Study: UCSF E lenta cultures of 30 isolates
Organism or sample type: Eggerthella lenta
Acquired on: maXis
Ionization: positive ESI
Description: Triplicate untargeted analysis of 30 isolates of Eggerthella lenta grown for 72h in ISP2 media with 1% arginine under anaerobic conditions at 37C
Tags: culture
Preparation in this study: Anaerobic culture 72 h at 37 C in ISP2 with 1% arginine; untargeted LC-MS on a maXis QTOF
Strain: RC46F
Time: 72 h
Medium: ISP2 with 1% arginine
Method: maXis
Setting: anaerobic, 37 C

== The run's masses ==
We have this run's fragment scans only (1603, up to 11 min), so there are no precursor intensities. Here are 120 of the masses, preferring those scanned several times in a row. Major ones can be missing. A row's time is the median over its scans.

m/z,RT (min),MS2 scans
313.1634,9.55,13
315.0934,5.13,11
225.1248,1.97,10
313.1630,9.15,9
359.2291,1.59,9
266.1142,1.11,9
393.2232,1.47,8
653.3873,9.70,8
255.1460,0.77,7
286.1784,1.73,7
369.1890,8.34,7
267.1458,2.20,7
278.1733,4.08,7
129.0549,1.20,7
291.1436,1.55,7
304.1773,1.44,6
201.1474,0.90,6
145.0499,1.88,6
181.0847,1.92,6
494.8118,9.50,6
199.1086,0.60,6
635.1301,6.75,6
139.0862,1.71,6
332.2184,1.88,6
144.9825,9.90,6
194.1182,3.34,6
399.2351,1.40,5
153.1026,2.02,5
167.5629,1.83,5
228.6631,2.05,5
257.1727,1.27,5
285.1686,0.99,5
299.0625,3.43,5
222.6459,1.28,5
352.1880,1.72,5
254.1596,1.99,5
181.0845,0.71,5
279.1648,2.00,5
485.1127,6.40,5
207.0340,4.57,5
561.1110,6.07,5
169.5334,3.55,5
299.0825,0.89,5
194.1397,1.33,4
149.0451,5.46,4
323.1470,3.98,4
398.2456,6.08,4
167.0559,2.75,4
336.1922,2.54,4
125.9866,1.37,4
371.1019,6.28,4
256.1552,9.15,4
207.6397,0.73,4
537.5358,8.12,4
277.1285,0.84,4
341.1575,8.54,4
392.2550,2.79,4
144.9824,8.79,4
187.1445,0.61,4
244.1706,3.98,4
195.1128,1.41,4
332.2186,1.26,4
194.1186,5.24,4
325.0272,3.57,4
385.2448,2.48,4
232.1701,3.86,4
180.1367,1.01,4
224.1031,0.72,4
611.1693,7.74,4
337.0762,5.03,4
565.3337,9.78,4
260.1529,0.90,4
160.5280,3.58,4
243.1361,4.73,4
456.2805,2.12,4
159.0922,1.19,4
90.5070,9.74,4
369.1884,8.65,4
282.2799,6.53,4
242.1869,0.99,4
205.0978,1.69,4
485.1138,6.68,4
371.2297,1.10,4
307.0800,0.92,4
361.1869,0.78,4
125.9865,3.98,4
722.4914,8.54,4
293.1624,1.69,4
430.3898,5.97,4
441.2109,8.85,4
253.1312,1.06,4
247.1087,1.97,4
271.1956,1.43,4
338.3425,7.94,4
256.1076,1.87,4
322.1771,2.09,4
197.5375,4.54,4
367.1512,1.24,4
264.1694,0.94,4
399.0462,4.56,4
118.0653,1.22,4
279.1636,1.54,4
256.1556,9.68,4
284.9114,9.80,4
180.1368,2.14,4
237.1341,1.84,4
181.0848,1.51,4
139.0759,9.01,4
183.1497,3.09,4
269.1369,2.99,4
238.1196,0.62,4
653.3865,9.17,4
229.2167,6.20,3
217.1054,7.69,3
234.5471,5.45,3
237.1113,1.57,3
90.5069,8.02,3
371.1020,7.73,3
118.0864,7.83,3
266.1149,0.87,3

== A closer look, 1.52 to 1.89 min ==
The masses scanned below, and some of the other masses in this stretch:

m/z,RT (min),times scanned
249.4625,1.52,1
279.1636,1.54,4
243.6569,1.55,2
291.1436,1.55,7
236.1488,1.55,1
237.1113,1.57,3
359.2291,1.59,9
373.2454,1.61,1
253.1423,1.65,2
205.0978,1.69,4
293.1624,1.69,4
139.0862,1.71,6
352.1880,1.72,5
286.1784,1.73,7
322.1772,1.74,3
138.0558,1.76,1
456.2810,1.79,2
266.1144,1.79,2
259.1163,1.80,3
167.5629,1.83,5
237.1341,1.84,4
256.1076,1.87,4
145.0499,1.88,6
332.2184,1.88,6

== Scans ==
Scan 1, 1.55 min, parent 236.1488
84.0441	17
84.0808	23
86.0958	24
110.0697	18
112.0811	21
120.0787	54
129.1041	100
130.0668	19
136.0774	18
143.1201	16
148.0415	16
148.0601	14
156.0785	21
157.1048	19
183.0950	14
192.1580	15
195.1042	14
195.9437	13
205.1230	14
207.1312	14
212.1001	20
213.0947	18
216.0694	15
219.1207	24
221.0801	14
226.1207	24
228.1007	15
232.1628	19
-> Mass differences fit CO2 to 192.1580. Fragments with one fitting formula: 86.0958 C5H12N+, 84.0808 C5H10N+. Possible markers: 86.0958 (leucine or isoleucine immonium), 84.0808 (lysine or pipecolate immonium). Formula: undetermined. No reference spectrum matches.

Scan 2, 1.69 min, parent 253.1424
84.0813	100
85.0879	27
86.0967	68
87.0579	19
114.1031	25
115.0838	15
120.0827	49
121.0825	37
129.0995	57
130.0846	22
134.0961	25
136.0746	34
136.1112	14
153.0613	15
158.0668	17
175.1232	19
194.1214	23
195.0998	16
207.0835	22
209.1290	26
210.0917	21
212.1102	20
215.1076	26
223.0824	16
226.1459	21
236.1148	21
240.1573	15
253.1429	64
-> Mass differences fit NH3 to 236.1148. Fragments with one fitting formula: 134.0961 C9H12N+, 86.0967 C5H12N+, 84.0813 C5H10N+. Possible markers: 86.0967 (leucine or isoleucine immonium), 84.0813 (lysine or pipecolate immonium). Formula: undetermined. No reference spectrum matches.

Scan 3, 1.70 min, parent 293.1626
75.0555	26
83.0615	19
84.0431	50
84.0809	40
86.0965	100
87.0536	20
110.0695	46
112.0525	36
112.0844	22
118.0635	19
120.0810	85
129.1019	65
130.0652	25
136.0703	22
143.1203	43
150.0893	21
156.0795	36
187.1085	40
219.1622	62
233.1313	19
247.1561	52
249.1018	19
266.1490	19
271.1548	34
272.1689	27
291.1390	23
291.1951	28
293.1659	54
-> Mass differences fit CH2O2 to 247.1561, C2H2O3 to 219.1622. Fragments with one fitting formula: 130.0652 C9H8N+, 120.0810 C8H10N+, 86.0965 C5H12N+, 84.0809 C5H10N+, 83.0615 C4H7N2+, 75.0555 C2H7N2O+. Possible markers: 130.0652 (indole methylene), 120.0810 (phenylalanine immonium), 86.0965 (leucine or isoleucine immonium). Formula: undetermined. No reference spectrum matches.

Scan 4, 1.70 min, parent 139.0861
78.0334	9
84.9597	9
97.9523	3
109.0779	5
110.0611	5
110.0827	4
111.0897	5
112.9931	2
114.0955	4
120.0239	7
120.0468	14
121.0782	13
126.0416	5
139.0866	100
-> Composition C7H11N2O+; not identified further. A better scan would help confirm this.

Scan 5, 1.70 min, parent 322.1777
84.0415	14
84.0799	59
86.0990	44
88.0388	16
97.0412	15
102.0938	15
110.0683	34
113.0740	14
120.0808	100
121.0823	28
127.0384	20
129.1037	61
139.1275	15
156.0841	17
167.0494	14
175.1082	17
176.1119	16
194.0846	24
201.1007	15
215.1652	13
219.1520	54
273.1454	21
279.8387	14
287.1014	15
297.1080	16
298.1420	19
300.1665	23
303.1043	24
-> Ion C16H24N3O4+, likely [M+H]+ of C16H23N3O4; structure open.

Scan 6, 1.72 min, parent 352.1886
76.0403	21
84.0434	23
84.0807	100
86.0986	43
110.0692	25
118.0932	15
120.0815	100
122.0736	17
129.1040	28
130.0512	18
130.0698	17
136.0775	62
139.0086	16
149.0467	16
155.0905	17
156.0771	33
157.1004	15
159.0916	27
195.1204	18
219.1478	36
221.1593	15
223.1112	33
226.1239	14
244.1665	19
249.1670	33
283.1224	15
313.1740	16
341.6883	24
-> Ion C17H26N3O5+, likely [M+H]+ of C17H25N3O5; structure open. A better scan would help confirm this.
Peak assignments:
76.0403: C2H6NO2+
84.0807: C5H10N+
120.0815: C8H10N+
122.0736: C8H10O+•
149.0467: C8H7NO2+•
156.0771: C6H10N3O2+ loss of C11H16O3
159.0916: C10H11N2+ loss of C7H15NO5
223.1112: C16H15O+
226.1239: C15H16NO+
244.1665: C11H22N3O3+ loss of C6H4O2
283.1224: C17H17NO3+•
Ranked candidates for C17H25N3O5 [M+H]+:
Phe-Val-Ser, CC(C)C(NC(=O)C(N)Cc1ccccc1)C(=O)NC(CO)C(=O)O 21%
Phe-Ser-Val, CC(C)C(NC(=O)C(CO)NC(=O)C(N)Cc1ccccc1)C(=O)O 11%
Val-Phe-Ser, CC(C)C(N)C(=O)NC(Cc1ccccc1)C(=O)NC(CO)C(=O)O 4%
other 64%

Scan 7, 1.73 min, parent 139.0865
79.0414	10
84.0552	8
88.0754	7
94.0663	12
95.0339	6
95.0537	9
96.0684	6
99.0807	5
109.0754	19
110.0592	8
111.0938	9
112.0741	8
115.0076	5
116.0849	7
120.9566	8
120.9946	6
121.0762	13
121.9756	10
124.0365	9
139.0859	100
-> Ion C7H11N2O+, likely [M+H]+ of C7H10N2O; structure open.

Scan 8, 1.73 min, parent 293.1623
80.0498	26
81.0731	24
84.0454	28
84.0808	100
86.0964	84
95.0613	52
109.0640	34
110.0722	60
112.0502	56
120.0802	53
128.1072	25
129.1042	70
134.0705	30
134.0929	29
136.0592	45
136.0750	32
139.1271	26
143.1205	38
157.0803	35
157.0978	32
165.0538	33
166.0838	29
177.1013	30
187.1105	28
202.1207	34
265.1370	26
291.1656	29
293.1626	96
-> Fragments with one fitting formula: 120.0802 C8H10N+, 112.0502 C4H6N3O+, 95.0613 C5H7N2+, 86.0964 C5H12N+, 84.0808 C5H10N+, 84.0454 C4H6NO+, 80.0498 C5H6N+. Possible markers: 120.0802 (phenylalanine immonium), 86.0964 (leucine or isoleucine immonium), 84.0808 (lysine or pipecolate immonium). Formula: undetermined. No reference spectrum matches.

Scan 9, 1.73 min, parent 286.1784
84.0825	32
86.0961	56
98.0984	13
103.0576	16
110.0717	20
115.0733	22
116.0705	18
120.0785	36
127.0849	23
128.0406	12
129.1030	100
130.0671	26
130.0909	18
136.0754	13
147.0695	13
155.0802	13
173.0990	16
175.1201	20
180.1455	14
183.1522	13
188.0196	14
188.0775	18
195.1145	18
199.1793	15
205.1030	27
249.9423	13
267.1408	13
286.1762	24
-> Ion formula probably C13H24N3O4+. A better scan would help confirm this.

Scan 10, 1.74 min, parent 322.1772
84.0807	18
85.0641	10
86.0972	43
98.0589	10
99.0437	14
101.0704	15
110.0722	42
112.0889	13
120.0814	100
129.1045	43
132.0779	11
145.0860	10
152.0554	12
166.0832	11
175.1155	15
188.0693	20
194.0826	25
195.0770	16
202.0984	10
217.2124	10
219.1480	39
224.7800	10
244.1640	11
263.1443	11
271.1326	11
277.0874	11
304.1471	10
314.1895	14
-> Ion formula probably C16H24N3O4+.
Peak assignments:
84.0807: C5H10N+
85.0641: C5H9O+
86.0972: C5H12N+
99.0437: C5H7O2+
101.0704: C4H9N2O+
110.0722: C5H8N3+
120.0814: C8H10N+
132.0779: C4H10N3O2+ loss of C12H14O2
145.0860: C7H13O3+ loss of C9H11N3O
166.0832: C4H12N3O4+ loss of C12H12
194.0826: C10H12NO3+ loss of C6H12N2O
195.0770: C9H11N2O3+ loss of C7H13NO
202.0984: C11H12N3O+ loss of C5H12O3
271.1326: C15H17N3O2+•

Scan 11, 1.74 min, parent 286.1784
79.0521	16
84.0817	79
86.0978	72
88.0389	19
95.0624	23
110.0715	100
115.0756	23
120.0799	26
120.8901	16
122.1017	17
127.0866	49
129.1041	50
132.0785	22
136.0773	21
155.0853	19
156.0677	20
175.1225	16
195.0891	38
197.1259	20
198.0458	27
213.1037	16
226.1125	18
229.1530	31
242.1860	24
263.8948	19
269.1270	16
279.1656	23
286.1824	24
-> Ion formula probably C13H24N3O4+. A better scan would help confirm this.

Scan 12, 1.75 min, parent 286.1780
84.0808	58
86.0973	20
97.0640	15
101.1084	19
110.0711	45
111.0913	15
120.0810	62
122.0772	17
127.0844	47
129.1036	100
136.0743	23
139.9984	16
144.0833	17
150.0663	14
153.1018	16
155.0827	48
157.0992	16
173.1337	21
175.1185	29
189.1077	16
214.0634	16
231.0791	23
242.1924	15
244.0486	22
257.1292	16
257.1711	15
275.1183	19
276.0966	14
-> Ion formula probably C13H24N3O4+. A better scan would help confirm this.

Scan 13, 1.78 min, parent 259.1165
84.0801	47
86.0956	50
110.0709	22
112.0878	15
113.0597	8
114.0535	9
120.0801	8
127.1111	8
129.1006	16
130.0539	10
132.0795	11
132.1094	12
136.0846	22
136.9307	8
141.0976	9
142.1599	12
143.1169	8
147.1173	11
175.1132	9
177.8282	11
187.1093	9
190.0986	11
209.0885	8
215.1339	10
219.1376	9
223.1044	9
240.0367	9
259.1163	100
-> Fragments with one fitting formula: 147.1173 C11H15+, 110.0709 C5H8N3+, 86.0956 C5H12N+, 84.0801 C5H10N+. Possible markers: 110.0709 (histidine immonium), 86.0956 (leucine or isoleucine immonium), 84.0801 (lysine or pipecolate immonium). Formula: undetermined. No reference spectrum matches.

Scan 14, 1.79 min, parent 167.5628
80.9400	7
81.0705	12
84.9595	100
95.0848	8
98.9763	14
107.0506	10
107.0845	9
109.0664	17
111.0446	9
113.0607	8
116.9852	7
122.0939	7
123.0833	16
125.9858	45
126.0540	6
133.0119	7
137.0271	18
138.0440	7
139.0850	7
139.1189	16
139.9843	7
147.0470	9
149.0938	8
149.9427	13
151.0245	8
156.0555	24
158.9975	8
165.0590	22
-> Formula: undetermined. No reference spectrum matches.

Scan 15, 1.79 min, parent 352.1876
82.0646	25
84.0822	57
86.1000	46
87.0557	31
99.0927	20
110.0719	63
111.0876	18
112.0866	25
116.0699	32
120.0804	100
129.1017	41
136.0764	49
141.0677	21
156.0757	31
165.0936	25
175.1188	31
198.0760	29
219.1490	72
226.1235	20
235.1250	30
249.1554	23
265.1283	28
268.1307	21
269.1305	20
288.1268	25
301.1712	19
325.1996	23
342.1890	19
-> Ion C17H26N3O5+, likely [M+H]+ of C17H25N3O5; structure open. A better scan would help confirm this.
Peak assignments:
82.0646: C5H8N+
87.0557: C3H7N2O+
99.0927: C5H11N2+
110.0719: C5H8N3+
112.0866: C5H10N3+
116.0699: C5H10NO2+
120.0804: C8H10N+
129.1017: C6H13N2O+
136.0764: C8H10NO+
198.0760: C9H12NO4+ loss of C8H14N2O
219.1490: C13H19N2O+ loss of C4H7NO4
226.1235: C15H16NO+
268.1307: C12H18N3O4+ loss of C5H8O
269.1305: C16H17N2O2+
Ranked candidates for C17H25N3O5 [M+H]+:
Phe-Val-Ser, CC(C)C(NC(=O)C(N)Cc1ccccc1)C(=O)NC(CO)C(=O)O 15%
Phe-Ser-Val, CC(C)C(NC(=O)C(CO)NC(=O)C(N)Cc1ccccc1)C(=O)O 6%
Val-Phe-Ser, CC(C)C(N)C(=O)NC(Cc1ccccc1)C(=O)NC(CO)C(=O)O 3%
other 76%

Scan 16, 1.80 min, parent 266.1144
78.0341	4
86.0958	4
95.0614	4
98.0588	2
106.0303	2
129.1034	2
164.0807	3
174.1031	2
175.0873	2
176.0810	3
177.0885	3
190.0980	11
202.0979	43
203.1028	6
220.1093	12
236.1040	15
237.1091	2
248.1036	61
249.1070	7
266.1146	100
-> Ion C12H16N3O4+, likely [M+H]+ of C12H15N3O4; structure open.
Peak assignments:
78.0341: C5H4N+ loss of C7H12N2O4
86.0958: C5H12N+ loss of C7H4N2O4
95.0614: C5H7N2+ loss of C7H9NO4
176.0810: C9H10N3O+ loss of C3H6O3
190.0980: C10H12N3O+ loss of C2H4O3
202.0979: C11H12N3O+ loss of CH2O2 + H2O
220.1093: C11H14N3O2+ loss of CH2O2
236.1040: C11H14N3O3+ loss of CH2O
248.1036: C12H14N3O3+ loss of H2O
266.1146: C12H16N3O4+ (precursor)

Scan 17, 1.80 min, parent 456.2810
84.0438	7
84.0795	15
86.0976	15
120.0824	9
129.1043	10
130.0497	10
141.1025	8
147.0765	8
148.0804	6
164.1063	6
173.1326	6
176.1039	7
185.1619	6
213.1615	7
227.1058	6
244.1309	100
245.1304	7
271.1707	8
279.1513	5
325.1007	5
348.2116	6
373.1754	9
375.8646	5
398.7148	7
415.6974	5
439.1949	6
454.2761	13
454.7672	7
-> Ion C21H38N5O6+, likely [M+H]+ of C21H37N5O6; structure open. A better scan would help confirm this.
Peak assignments:
84.0438: C4H6NO+
86.0976: C5H12N+
130.0497: C5H8NO3+
141.1025: C7H13N2O+
147.0765: C5H11N2O3+
173.1326: C13H17+
176.1039: C6H14N3O3+
213.1615: C11H21N2O2+
245.1304: C14H17N2O2+
271.1707: C18H23O2+
279.1513: C18H19N2O+
348.2116: C15H30N3O6+ loss of C6H8N2

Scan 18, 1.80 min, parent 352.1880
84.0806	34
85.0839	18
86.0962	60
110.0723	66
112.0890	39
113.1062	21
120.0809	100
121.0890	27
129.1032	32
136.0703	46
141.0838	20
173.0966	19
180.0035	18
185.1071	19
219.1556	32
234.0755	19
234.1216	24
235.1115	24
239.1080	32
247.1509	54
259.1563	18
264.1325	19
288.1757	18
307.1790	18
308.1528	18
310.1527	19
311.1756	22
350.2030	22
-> Ion C17H26N3O5+, likely [M+H]+ of C17H25N3O5; structure open. A better scan would help confirm this.
Peak assignments:
84.0806: C5H10N+
86.0962: C5H12N+
110.0723: C5H8N3+
120.0809: C8H10N+
121.0890: C8H11N+•
129.1032: C6H13N2O+
173.0966: C12H13O+ loss of C5H13N3O4
185.1071: C12H13N2+ loss of C5H13NO5
234.0755: C12H12NO4+ loss of C5H14N2O
235.1115: C15H13N3+•
239.1080: C16H15O2+
259.1563: C16H21NO2+•
310.1527: C15H22N2O5+•
Ranked candidates for C17H25N3O5 [M+H]+:
Phe-Val-Ser, CC(C)C(NC(=O)C(N)Cc1ccccc1)C(=O)NC(CO)C(=O)O 15%
Phe-Ser-Val, CC(C)C(NC(=O)C(CO)NC(=O)C(N)Cc1ccccc1)C(=O)O 6%
Val-Phe-Ser, CC(C)C(N)C(=O)NC(Cc1ccccc1)C(=O)NC(CO)C(=O)O 3%
other 76%

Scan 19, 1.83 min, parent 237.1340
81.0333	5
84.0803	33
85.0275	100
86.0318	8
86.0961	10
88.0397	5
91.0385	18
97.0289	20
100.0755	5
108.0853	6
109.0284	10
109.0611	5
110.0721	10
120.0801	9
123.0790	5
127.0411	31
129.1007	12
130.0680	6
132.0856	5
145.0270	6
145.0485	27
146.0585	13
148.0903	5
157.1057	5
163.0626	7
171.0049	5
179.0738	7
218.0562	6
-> Fragments with one fitting formula: 91.0385 C3H7O3+, 86.0961 C5H12N+, 84.0803 C5H10N+. Possible markers: 84.0803 (lysine or pipecolate immonium). Formula: undetermined. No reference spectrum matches.

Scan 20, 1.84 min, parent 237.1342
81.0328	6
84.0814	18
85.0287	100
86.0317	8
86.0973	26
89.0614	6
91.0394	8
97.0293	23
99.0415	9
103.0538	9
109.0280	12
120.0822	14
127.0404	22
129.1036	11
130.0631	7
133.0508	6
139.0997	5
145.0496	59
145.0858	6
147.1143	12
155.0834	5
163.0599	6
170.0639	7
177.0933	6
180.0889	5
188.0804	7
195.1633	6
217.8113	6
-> Fragments with one fitting formula: 103.0538 C8H7+, 91.0394 C3H7O3+, 86.0973 C5H12N+, 84.0814 C5H10N+. Possible markers: 86.0973 (leucine or isoleucine immonium), 84.0814 (lysine or pipecolate immonium). Formula: undetermined. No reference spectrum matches.

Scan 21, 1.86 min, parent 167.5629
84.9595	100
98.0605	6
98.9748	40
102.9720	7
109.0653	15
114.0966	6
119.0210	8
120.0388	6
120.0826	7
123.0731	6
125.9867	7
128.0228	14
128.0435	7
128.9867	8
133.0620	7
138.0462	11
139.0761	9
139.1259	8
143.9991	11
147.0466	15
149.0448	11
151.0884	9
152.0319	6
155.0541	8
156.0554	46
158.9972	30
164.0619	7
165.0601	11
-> Formula: undetermined. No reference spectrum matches.

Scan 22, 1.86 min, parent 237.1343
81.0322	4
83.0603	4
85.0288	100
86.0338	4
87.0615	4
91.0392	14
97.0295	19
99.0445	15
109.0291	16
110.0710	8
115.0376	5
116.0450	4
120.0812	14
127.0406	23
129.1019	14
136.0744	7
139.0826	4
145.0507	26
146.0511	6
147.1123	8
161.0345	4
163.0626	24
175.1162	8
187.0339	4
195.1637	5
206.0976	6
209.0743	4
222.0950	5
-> Fragments with one fitting formula: 147.1123 C6H15N2O2+, 120.0812 C8H10N+, 110.0710 C5H8N3+, 91.0392 C3H7O3+. Tentative formulas, best first: C10H21O6+ 0.24; C11H17N4O2+ 0.15. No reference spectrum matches.

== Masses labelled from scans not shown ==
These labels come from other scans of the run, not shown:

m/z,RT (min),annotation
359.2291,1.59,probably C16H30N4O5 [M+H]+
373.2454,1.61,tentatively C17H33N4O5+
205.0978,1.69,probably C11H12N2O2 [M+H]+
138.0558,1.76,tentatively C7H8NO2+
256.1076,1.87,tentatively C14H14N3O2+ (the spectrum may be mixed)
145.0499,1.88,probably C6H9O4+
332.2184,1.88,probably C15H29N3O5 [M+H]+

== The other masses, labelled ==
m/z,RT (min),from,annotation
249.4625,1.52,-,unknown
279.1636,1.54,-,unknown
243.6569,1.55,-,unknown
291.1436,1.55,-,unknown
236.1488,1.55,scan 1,unknown
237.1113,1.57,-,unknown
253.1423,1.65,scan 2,unknown
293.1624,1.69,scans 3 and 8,unknown
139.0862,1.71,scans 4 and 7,probably C7H10N2O [M+H]+
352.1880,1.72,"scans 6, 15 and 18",probably C17H25N3O5 [M+H]+
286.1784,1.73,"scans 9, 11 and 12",tentatively C13H24N3O4+
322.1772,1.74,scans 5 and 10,probably C16H23N3O4 [M+H]+
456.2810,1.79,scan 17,probably C21H37N5O6 [M+H]+
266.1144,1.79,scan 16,probably C12H15N3O4 [M+H]+
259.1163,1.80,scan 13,unknown
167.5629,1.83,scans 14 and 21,unknown
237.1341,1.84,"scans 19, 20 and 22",unknown